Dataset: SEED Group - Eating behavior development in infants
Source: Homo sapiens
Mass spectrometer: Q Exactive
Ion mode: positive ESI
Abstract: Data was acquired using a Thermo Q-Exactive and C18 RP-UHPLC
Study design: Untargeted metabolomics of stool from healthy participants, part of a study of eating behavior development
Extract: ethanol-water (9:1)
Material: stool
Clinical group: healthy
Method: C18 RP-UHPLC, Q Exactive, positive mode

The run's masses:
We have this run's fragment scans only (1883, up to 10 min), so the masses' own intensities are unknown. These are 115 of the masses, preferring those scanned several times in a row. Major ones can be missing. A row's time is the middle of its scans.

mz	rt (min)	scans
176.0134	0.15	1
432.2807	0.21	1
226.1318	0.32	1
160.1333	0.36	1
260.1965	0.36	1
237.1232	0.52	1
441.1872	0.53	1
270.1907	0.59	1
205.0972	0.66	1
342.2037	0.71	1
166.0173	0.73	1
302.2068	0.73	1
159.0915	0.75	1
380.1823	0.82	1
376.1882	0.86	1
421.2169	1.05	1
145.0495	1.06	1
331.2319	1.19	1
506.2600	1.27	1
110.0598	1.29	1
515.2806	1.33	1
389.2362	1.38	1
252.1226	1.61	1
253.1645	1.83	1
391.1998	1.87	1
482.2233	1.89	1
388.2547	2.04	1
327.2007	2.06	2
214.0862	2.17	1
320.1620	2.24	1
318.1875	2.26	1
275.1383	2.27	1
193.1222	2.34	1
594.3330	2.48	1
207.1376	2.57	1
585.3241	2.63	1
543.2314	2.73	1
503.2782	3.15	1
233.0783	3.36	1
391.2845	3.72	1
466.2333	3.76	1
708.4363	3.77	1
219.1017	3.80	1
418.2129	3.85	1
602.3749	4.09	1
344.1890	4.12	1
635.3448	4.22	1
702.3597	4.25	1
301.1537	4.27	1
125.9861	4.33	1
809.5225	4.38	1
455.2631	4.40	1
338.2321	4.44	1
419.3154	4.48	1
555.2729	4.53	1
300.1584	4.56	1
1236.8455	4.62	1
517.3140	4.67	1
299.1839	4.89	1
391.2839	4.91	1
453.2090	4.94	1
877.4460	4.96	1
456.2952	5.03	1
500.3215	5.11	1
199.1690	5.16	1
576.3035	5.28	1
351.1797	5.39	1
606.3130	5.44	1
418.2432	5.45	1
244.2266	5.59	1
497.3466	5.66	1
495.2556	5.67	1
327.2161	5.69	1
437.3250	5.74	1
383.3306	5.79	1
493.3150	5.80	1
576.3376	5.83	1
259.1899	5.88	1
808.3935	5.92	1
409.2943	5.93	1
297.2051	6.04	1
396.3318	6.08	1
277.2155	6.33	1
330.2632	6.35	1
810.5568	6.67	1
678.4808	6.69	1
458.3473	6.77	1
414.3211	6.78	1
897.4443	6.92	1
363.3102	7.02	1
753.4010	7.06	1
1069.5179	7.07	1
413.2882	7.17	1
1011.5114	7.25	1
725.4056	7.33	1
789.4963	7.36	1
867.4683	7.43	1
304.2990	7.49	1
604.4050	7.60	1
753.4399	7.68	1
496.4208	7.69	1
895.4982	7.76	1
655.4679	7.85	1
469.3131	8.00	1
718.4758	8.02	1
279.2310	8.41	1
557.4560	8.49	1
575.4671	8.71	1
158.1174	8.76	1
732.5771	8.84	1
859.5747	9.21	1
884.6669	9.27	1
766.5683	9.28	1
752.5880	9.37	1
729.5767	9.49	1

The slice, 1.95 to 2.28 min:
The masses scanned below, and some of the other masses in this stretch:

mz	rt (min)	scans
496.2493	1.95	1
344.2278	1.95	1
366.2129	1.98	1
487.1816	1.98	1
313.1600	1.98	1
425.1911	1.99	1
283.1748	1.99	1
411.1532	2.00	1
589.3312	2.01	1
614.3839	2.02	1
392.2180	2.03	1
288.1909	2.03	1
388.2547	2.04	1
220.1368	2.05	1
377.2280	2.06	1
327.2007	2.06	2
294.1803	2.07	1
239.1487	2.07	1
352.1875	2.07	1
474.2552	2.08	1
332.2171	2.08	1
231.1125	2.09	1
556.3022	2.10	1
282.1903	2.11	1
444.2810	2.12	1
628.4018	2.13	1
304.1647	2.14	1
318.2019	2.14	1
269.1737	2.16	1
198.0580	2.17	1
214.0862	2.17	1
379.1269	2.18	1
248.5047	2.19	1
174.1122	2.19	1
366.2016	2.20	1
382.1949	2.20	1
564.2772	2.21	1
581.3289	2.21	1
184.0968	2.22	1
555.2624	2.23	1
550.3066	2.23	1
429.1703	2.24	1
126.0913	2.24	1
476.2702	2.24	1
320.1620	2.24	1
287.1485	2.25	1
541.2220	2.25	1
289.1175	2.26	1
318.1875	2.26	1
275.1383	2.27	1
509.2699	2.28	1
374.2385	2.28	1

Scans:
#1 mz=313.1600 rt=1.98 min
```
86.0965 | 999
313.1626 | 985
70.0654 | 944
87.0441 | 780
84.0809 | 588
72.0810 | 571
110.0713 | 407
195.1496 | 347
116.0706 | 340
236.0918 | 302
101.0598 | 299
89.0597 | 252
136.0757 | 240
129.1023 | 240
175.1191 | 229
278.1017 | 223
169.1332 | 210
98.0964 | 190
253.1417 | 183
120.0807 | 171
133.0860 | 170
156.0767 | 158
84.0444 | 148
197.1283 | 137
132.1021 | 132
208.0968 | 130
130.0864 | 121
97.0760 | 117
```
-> By mass alone: 132.1021 C6H14NO2+, 130.0864 C6H12NO2+, 116.0706 C5H10NO2+, 98.0964 C6H12N+, 97.0760 C5H9N2+, 89.0597 C4H9O2+, 87.0441 C4H7O2+, 86.0965 C5H12N+, 84.0809 C5H10N+, 84.0444 C4H6NO+, 72.0810 C4H10N+, 70.0654 C4H8N+.

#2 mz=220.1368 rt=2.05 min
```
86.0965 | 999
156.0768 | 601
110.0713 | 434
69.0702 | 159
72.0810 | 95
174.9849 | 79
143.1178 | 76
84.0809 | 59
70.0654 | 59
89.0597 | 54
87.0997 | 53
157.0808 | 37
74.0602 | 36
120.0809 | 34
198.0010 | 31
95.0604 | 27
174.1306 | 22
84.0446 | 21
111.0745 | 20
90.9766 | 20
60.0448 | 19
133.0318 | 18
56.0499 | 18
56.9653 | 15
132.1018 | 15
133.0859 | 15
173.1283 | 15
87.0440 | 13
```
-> By mass alone: 89.0597 C4H9O2+, 86.0965 C5H12N+, 84.0809 C5H10N+, 72.0810 C4H10N+, 70.0654 C4H8N+, 69.0702 C5H9+.

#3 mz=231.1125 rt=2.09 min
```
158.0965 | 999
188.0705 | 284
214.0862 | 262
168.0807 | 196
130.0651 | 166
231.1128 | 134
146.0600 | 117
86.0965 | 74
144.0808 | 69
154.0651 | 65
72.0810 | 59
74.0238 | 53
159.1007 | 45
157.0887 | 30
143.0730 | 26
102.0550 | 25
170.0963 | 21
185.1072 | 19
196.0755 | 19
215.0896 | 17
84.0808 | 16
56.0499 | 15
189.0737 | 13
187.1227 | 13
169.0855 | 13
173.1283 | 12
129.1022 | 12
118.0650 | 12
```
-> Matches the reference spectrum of Tetrahydroharman-3-carboxylic acid. Formula C13H14N2O2, ion [M+H]+, structure CC1NC(C(=O)O)Cc2c1[nH]c1ccccc21. A positional isomer or stereoisomer could give the same spectrum. Class: Alkaloids and derivatives > Harmala alkaloids.
Annotated peaks:
- 56.0499: C3H6N+
- 74.0238: C2H4NO2+
- 102.0550: C4H8NO2+
- 118.0650: C8H8N+
- 130.0651: C9H8N+ indolylmethyl (quinolinium)
- 144.0808: C10H10N+
- 146.0600: C9H8NO+
- 154.0651: C11H8N+
- 158.0965: C11H12N+
- 168.0807: C12H10N+
- 170.0963: C12H12N+
- 185.1072: C12H13N2+
- 187.1227: C12H15N2+
- 188.0705: C11H10NO2+
- 196.0755: C13H10NO+
- 214.0862: C13H12NO2+
- 231.1128: precursor

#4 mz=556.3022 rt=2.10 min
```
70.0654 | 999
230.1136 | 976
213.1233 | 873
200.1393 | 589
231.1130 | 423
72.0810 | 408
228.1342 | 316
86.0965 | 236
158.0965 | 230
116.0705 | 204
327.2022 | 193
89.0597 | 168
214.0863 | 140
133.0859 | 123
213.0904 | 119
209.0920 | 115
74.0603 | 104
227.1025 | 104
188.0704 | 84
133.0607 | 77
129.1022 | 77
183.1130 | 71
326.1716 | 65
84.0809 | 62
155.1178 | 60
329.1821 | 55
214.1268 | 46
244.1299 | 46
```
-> By mass alone: 158.0965 C11H12N+, 116.0705 C5H10NO2+, 89.0597 C4H9O2+, 86.0965 C5H12N+, 84.0809 C5H10N+, 74.0603 C3H8NO+, 72.0810 C4H10N+, 70.0654 C4H8N+.

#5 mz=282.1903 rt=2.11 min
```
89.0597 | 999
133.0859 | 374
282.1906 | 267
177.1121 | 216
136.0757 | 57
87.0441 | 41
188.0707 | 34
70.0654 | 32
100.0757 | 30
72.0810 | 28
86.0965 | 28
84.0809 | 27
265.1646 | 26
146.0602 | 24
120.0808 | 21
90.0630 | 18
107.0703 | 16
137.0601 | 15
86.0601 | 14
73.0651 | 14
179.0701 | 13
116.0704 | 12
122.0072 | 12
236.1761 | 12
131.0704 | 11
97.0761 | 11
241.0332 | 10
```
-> [M+NH4]+ of C12H24O6, probably 18-Crown-6, C1COCCOCCOCCOCCOCCO1. Confidence 0.78. Class: Organooxygen compounds.
Annotated peaks:
- 87.0441: C4H7O2+
- 89.0597: C4H9O2+
- 133.0859: C6H13O3+
- 177.1121: C8H17O4+
- 282.1906: precursor
Chance of each structure for C12H24O6 [M+NH4]+:
- 18-Crown-6, C1COCCOCCOCCOCCOCCO1 (78%)
- not listed (22%)

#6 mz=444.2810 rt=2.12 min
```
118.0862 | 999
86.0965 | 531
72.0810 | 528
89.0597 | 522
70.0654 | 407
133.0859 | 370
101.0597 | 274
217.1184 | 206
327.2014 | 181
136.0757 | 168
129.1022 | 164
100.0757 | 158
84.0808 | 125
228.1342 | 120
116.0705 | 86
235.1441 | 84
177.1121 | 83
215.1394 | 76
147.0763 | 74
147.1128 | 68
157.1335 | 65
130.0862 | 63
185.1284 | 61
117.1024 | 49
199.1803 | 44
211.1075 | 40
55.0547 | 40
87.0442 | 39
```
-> Tentative composition C20H38N5O6+. Confidence 0.59.
Annotated peaks:
- 70.0654: C4H8N+
- 72.0810: C4H10N+
- 84.0808: C5H10N+
- 86.0965: C5H12N+
- 89.0597: C4H9O2+
- 100.0757: C5H10NO+
- 101.0597: C5H9O2+
- 116.0705: C5H10NO2+
- 117.1024: C5H13N2O+
- 118.0862: C5H12NO2+
- 129.1022: C6H13N2O+
- 130.0862: C6H12NO2+
- 133.0859: C6H13O3+
- 136.0757: C8H10NO+
- 147.0763: C5H11N2O3+
- 147.1128: C6H15N2O2+
- 157.1335: C8H17N2O+
- 177.1121: C8H17O4+
- 185.1284: C9H17N2O2+
- 199.1803: C11H23N2O+
- 211.1075: C10H15N2O3+
- 215.1394: C10H19N2O3+
- 217.1184: C9H17N2O4+
- 228.1342: C10H18N3O3+
- 235.1441: C13H19N2O2+
- 327.2014: C15H27N4O4+

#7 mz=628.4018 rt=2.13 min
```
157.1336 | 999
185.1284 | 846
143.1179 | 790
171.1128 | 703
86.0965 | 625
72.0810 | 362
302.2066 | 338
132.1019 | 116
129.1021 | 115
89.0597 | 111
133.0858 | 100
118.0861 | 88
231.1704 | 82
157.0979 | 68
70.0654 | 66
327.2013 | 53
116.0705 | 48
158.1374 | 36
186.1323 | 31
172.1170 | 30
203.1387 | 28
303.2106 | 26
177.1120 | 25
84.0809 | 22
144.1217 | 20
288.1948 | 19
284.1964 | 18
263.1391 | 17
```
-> Tentative composition C29H54N7O8+. Confidence 0.59.
Annotated peaks:
- 70.0654: C4H8N+
- 72.0810: C4H10N+
- 86.0965: C5H12N+
- 116.0705: C5H10NO2+
- 118.0861: C5H12NO2+
- 129.1021: C6H13N2O+
- 132.1019: C6H14NO2+
- 143.1179: C7H15N2O+
- 157.0979: C7H13N2O2+
- 157.1336: C8H17N2O+
- 171.1128: C8H15N2O2+
- 185.1284: C9H17N2O2+
- 231.1704: C11H23N2O3+
- 302.2066: C14H28N3O4+

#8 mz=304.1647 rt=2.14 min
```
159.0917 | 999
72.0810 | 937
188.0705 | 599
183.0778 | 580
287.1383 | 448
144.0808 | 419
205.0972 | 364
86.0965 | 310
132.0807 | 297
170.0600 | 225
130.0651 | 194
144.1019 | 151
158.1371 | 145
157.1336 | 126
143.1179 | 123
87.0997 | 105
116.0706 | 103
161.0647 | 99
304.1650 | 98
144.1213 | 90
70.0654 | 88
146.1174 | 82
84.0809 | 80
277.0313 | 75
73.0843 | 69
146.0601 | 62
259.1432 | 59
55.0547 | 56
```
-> [M+H]+ of C16H21N3O3; probably Val-trp, CC(C)C(N)C(=O)NC(Cc1c[nH]c2ccccc12)C(=O)O or a near isomer. Confidence 0.73. Class: Carboxylic acids and derivatives.
Annotated peaks:
- 55.0547: C4H7+
- 70.0654: C4H8N+
- 72.0810: C4H10N+
- 84.0809: C5H10N+
- 86.0965: C5H12N+
- 116.0706: C5H10NO2+
- 130.0651: C9H8N+
- 132.0807: C9H10N+
- 143.1179: C7H15N2O+
- 144.0808: C10H10N+
- 144.1019: C7H14NO2+
- 146.0601: C9H8NO+
- 146.1174: C7H16NO2+
- 157.1336: C8H17N2O+
- 159.0917: C10H11N2+
- 170.0600: C11H8NO+
- 188.0705: C11H10NO2+
- 205.0972: C11H13N2O2+
- 259.1432: C15H19N2O2+
- 287.1383: C16H19N2O3+
- 304.1650: precursor

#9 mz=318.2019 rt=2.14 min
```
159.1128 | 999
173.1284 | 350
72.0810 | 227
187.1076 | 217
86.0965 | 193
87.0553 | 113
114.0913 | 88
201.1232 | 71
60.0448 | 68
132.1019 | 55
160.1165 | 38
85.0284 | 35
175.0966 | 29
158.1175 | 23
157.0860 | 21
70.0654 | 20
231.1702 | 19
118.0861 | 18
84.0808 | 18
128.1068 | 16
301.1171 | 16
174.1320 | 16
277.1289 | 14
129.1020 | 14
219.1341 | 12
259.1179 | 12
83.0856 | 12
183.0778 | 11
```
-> C14H28N3O5+; most likely C14H27N3O5 as [M+H]+. No structure assigned. Confidence 1.00. Class: Carboxylic acids and derivatives.
Annotated peaks:
- 60.0448: C2H6NO+
- 72.0810: C4H10N+
- 86.0965: C5H12N+
- 87.0553: C3H7N2O+
- 114.0913: C6H12NO+
- 132.1019: C6H14NO2+
- 159.1128: C7H15N2O2+
- 173.1284: C8H17N2O2+
- 187.1076: C8H15N2O3+
- 201.1232: C9H17N2O3+
Chance of each structure for C14H27N3O5 [M+H]+:
- Ser-Val-Ile, CCC(C)C(NC(=O)C(NC(=O)C(N)CO)C(C)C)C(=O)O (20%)
- Ser-Val-Leu, CC(C)CC(NC(=O)C(NC(=O)C(N)CO)C(C)C)C(=O)O (15%)
- Ser-Leu-Val, CC(C)CC(NC(=O)C(N)CO)C(=O)NC(C(=O)O)C(C)C (7%)
- not listed (58%)

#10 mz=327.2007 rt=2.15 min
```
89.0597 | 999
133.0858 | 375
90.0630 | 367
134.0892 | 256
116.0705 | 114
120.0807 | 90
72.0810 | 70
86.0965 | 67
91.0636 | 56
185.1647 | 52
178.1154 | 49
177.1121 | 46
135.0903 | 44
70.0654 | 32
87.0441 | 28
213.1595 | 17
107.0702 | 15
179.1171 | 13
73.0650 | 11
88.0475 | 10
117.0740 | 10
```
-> heptaethylene glycol, OCCOCCOCCOCCOCCOCCOCCO; C14H30O8, [M+H]+. No standard was run. Confidence 0.92. Class: Organooxygen compounds. A better scan would help confirm this.
Annotated peaks:
- 89.0597: C4H9O2+ (*CCOCCO)
- 133.0858: C6H13O3+ (*CCOCCOCCO)
- 177.1121: C8H17O4+ (*CCOCCOCCOCCO)
Chance of each structure for C14H30O8 [M+H]+:
- heptaethylene glycol, OCCOCCOCCOCCOCCOCCOCCO (92%)
- not listed (8%)

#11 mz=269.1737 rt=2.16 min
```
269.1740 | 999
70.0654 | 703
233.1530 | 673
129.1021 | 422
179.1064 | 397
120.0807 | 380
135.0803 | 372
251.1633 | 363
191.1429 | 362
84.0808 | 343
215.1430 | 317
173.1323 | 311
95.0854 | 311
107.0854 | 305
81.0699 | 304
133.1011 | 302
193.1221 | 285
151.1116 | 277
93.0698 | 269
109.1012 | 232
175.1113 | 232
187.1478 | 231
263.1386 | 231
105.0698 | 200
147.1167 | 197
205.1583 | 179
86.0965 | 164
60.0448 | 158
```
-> Precursor loses H2O to 251.1633, 2 H2O to 233.1530, 3 H2O to 215.1430, CH2O2 + H2O to 205.1583. By mass alone: 147.1167 C11H15+, 133.1011 C10H13+, 120.0807 C8H10N+, 109.1012 C8H13+, 107.0854 C8H11+, 105.0698 C8H9+, 95.0854 C7H11+, 93.0698 C7H9+, 86.0965 C5H12N+, 84.0808 C5H10N+, 81.0699 C6H9+, 70.0654 C4H8N+, 60.0448 C2H6NO+.

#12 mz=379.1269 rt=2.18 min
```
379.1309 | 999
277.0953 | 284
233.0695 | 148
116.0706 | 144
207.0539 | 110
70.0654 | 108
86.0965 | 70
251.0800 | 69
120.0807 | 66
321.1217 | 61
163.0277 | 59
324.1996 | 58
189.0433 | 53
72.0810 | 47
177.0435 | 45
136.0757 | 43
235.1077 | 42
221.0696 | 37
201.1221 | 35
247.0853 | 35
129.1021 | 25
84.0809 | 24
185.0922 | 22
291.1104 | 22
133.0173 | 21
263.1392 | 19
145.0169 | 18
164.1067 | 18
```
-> Likely metal adduct ion. Confidence 0.53.

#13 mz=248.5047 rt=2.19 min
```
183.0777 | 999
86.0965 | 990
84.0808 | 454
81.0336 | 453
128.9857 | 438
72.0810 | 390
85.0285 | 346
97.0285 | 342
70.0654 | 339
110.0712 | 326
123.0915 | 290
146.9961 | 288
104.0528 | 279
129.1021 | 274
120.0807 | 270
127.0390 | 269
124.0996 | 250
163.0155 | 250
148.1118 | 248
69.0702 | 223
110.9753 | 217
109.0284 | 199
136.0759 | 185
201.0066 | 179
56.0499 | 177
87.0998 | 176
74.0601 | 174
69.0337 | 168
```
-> Not annotated.

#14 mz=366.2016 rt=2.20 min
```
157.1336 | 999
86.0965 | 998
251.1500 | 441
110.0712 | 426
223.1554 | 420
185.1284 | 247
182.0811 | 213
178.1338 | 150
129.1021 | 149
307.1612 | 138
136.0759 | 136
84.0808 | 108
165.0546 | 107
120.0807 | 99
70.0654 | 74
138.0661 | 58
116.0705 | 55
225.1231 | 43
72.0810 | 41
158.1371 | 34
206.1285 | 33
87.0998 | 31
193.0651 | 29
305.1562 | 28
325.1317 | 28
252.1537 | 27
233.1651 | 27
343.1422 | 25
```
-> C18H28N3O5+; most likely C18H27N3O5 as [M+H]+. No structure assigned. Confidence 0.95. Class: Polypeptides.
Annotated peaks:
- 70.0654: C4H8N+
- 72.0810: C4H10N+
- 84.0808: C5H10N+
- 86.0965: C5H12N+
- 110.0712: C5H8N3+
- 116.0705: C5H10NO2+
- 120.0807: C8H10N+
- 129.1021: C6H13N2O+
- 136.0759: C8H10NO+
- 138.0661: C6H8N3O+
- 157.1336: C8H17N2O+
- 165.0546: C9H9O3+
- 178.1338: C10H16N3+
- 182.0811: C9H12NO3+
- 185.1284: C9H17N2O2+
- 223.1554: C13H21NO2+•
- 225.1231: C11H17N2O3+
Chance of each structure for C18H27N3O5 [M+H]+:
- Ile-Ala-Tyr, CCC(C)C(N)C(=O)NC(C)C(=O)NC(Cc1ccc(O)cc1)C(=O)O (17%)
- Ala-Ile-Tyr, CCC(C)C(NC(=O)C(C)N)C(=O)NC(Cc1ccc(O)cc1)C(=O)O (10%)
- Leu-Ala-Tyr, CC(C)CC(N)C(=O)NC(C)C(=O)NC(Cc1ccc(O)cc1)C(=O)O (6%)
- not listed (67%)

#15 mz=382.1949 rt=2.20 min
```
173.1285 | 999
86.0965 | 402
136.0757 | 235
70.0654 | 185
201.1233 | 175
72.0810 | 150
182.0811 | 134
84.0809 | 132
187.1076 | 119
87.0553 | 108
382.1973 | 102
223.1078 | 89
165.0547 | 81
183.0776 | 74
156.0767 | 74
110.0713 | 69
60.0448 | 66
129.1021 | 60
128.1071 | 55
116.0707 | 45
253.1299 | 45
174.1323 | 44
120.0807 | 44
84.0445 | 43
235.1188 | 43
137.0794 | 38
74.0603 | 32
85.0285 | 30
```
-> C18H28N3O6+; most likely C18H27N3O6 as [M+H]+. No structure assigned. Confidence 0.98. Class: Polypeptides.
Annotated peaks:
- 60.0448: C2H6NO+
- 70.0654: C4H8N+
- 72.0810: C4H10N+
- 84.0445: C4H6NO+
- 84.0809: C5H10N+
- 86.0965: C5H12N+
- 87.0553: C3H7N2O+
- 110.0713: C5H8N3+
- 116.0707: C5H10NO2+
- 120.0807: C8H10N+
- 128.1071: C7H14NO+
- 129.1021: C6H13N2O+
- 136.0757: C8H10NO+
- 156.0767: C6H10N3O2+
- 165.0547: C9H9O3+
- 173.1285: C8H17N2O2+
- 182.0811: C9H12NO3+
- 187.1076: C8H15N2O3+
- 201.1233: C9H17N2O3+
- 223.1078: C11H15N2O3+
- 235.1188: C10H19O6+
- 382.1973: precursor

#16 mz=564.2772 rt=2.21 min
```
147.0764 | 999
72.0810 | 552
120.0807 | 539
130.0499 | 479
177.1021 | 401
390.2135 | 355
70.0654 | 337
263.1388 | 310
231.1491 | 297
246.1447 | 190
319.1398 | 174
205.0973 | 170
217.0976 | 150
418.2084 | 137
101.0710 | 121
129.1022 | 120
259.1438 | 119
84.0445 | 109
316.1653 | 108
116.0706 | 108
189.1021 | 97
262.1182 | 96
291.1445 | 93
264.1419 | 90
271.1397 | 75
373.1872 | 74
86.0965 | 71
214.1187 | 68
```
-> Candidate ion formulas, none certain: C24H42N3O12+, score 0.09. By mass alone: 147.0764 C5H11N2O3+, 130.0499 C5H8NO3+, 120.0807 C8H10N+, 116.0706 C5H10NO2+, 101.0710 C4H9N2O+, 86.0965 C5H12N+, 84.0445 C4H6NO+, 72.0810 C4H10N+, 70.0654 C4H8N+.

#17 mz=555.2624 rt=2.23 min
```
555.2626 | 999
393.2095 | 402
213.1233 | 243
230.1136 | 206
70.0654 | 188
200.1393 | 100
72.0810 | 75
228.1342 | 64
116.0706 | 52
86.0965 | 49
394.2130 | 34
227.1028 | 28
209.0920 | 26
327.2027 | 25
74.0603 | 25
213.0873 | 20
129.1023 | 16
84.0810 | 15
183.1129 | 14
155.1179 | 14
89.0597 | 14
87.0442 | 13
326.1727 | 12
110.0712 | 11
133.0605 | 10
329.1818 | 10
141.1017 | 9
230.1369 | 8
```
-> Precursor loses C6H10O5 to 393.2095. By mass alone: 116.0706 C5H10NO2+, 86.0965 C5H12N+, 74.0603 C3H8NO+, 72.0810 C4H10N+, 70.0654 C4H8N+.

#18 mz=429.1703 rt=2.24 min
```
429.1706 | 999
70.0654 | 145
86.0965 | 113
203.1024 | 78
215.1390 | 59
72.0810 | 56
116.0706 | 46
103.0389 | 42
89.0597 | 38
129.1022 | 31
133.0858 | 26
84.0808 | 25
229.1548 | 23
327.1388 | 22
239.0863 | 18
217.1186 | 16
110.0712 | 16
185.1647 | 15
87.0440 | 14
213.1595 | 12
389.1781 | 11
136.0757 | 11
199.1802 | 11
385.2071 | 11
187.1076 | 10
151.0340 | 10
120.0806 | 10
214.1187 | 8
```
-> Candidate ion formulas, none certain: C15H29N2O12+, score 0.39. By mass alone: 120.0806 C8H10N+, 116.0706 C5H10NO2+, 103.0389 C4H7O3+, 89.0597 C4H9O2+, 87.0440 C4H7O2+, 86.0965 C5H12N+, 84.0808 C5H10N+, 72.0810 C4H10N+, 70.0654 C4H8N+.

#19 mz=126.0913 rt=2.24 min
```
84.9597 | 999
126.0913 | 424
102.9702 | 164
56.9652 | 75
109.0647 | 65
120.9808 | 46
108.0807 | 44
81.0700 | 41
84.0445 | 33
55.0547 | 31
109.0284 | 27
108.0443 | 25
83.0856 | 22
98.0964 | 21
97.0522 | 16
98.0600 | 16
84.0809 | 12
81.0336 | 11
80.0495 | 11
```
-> The ion is C7H12NO+. Some main peaks are unassigned, so the spectrum may be mixed.

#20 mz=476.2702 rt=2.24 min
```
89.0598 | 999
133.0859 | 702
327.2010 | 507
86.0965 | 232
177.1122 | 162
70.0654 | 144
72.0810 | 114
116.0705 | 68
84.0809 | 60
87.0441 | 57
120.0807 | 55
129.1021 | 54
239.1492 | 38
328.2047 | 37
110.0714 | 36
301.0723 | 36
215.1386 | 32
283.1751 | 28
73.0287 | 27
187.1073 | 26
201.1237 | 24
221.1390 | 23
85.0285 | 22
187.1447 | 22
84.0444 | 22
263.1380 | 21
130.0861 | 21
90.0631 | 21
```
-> Tentative composition C19H42NO12+. Confidence 0.81.
Annotated peaks:
- 87.0441: C4H7O2+
- 89.0598: C4H9O2+
- 133.0859: C6H13O3+
- 177.1122: C8H17O4+
- 327.2010: C14H31O8+

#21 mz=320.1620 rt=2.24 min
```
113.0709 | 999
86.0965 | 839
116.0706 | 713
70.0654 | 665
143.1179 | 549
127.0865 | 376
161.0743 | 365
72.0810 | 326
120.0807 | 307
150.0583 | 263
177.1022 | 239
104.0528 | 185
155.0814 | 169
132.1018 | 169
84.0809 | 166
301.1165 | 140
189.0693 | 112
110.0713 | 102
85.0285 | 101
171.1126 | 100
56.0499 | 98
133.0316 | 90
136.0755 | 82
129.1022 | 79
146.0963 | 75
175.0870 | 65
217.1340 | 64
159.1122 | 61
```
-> Tentative composition C13H26N3O4S+. Confidence 0.76.
Annotated peaks:
- 56.0499: C3H6N+
- 70.0654: C4H8N+
- 72.0810: C4H10N+
- 84.0809: C5H10N+
- 85.0285: C4H5O2+
- 86.0965: C5H12N+
- 104.0528: C4H10NS+
- 110.0713: C5H8N3+
- 113.0709: C5H9N2O+
- 116.0706: C5H10NO2+
- 120.0807: C8H10N+
- 127.0865: C6H11N2O+
- 129.1022: C6H13N2O+
- 132.1018: C6H14NO2+
- 133.0316: C5H9O2S+
- 136.0755: C8H10NO+
- 143.1179: C7H15N2O+
- 146.0963: C10H12N+
- 150.0583: C5H12NO2S+
- 155.0814: C7H11N2O2+
- 159.1122: C7H15N2O2+
- 161.0743: C6H13N2OS+
- 171.1126: C8H15N2O2+
- 175.0870: C10H11N2O+
- 177.1022: C10H13N2O+
- 189.0693: C7H13N2O2S+
- 217.1340: C13H17N2O+
Chance of each structure for C13H25N3O4S [M+H]+:
- Gly-Met-Ile, CCC(C)C(NC(=O)C(CCSC)NC(=O)CN)C(=O)O (12%)
- not listed (88%)

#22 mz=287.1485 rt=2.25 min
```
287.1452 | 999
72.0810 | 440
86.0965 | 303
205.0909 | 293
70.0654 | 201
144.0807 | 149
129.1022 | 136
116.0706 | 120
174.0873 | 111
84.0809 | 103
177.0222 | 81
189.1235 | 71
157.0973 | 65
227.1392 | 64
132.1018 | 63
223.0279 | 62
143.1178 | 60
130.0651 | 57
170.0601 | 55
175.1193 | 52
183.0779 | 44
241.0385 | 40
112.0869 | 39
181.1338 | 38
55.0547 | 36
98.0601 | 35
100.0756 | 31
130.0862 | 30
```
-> By mass alone: 157.0973 C7H13N2O2+, 144.0807 C10H10N+, 130.0651 C9H8N+, 116.0706 C5H10NO2+, 86.0965 C5H12N+, 84.0809 C5H10N+, 72.0810 C4H10N+, 70.0654 C4H8N+, 55.0547 C4H7+.

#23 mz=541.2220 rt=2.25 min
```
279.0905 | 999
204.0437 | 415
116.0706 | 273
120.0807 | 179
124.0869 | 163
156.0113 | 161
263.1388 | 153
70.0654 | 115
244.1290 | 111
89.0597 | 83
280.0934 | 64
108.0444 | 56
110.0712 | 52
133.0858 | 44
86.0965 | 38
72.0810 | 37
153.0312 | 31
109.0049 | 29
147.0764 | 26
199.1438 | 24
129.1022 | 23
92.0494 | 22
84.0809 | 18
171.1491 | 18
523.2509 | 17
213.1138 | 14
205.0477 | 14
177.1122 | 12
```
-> By mass alone: 120.0807 C8H10N+, 116.0706 C5H10NO2+, 89.0597 C4H9O2+, 70.0654 C4H8N+.

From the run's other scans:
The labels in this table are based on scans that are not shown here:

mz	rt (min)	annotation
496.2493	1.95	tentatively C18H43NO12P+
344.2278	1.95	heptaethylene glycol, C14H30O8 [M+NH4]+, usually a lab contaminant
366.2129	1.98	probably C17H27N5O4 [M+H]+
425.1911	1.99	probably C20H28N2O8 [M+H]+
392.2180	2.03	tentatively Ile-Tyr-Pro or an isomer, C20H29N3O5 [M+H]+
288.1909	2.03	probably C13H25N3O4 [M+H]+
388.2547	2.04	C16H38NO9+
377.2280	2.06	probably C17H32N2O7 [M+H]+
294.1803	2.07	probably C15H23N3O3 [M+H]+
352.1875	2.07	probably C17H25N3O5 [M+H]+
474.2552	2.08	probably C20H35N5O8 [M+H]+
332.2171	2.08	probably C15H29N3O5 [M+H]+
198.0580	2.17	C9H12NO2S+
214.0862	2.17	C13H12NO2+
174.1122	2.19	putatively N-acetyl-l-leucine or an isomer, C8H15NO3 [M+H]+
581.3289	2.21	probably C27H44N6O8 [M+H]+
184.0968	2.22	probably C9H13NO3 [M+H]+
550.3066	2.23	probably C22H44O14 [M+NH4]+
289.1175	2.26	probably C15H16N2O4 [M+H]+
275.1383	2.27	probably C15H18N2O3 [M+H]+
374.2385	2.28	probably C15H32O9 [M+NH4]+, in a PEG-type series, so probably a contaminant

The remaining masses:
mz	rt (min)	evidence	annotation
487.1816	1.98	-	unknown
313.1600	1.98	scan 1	unknown
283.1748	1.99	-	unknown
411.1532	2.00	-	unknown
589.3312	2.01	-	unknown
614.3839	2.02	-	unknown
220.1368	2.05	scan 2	unknown
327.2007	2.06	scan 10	likely heptaethylene glycol, C14H30O8 [M+H]+, usually a lab contaminant
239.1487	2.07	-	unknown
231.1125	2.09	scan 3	putatively Tetrahydroharman-3-carboxylic acid, C13H14N2O2 [M+H]+
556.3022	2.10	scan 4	unknown
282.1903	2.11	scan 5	likely 18-Crown-6, C12H24O6 [M+NH4]+, usually a lab contaminant
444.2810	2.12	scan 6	tentatively C20H38N5O6+
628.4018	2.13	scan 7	tentatively C29H54N7O8+
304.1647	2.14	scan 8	likely Val-trp or an isomer, C16H21N3O3 [M+H]+
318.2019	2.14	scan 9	probably C14H27N3O5 [M+H]+
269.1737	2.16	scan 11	unknown
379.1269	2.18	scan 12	probably a metal adduct ion
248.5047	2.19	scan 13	unknown
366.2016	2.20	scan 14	probably C18H27N3O5 [M+H]+
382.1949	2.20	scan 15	probably C18H27N3O6 [M+H]+
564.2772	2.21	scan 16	unknown
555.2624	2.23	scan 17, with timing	probably [M+Na]+ of the molecule that gives 550.3066 (C22H44O14)
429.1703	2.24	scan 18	unknown
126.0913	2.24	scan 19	probably C7H12NO+ (the spectrum may be mixed)
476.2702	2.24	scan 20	tentatively C19H42NO12+
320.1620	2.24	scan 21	tentatively C13H26N3O4S+
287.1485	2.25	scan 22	unknown
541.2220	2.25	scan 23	unknown
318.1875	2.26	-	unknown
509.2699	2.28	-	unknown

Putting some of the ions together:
- At 2.23 min, 2 masses probably come from one molecule, C22H44O14: 550.3066 [M+NH4]+ and 555.2624 [M+Na]+.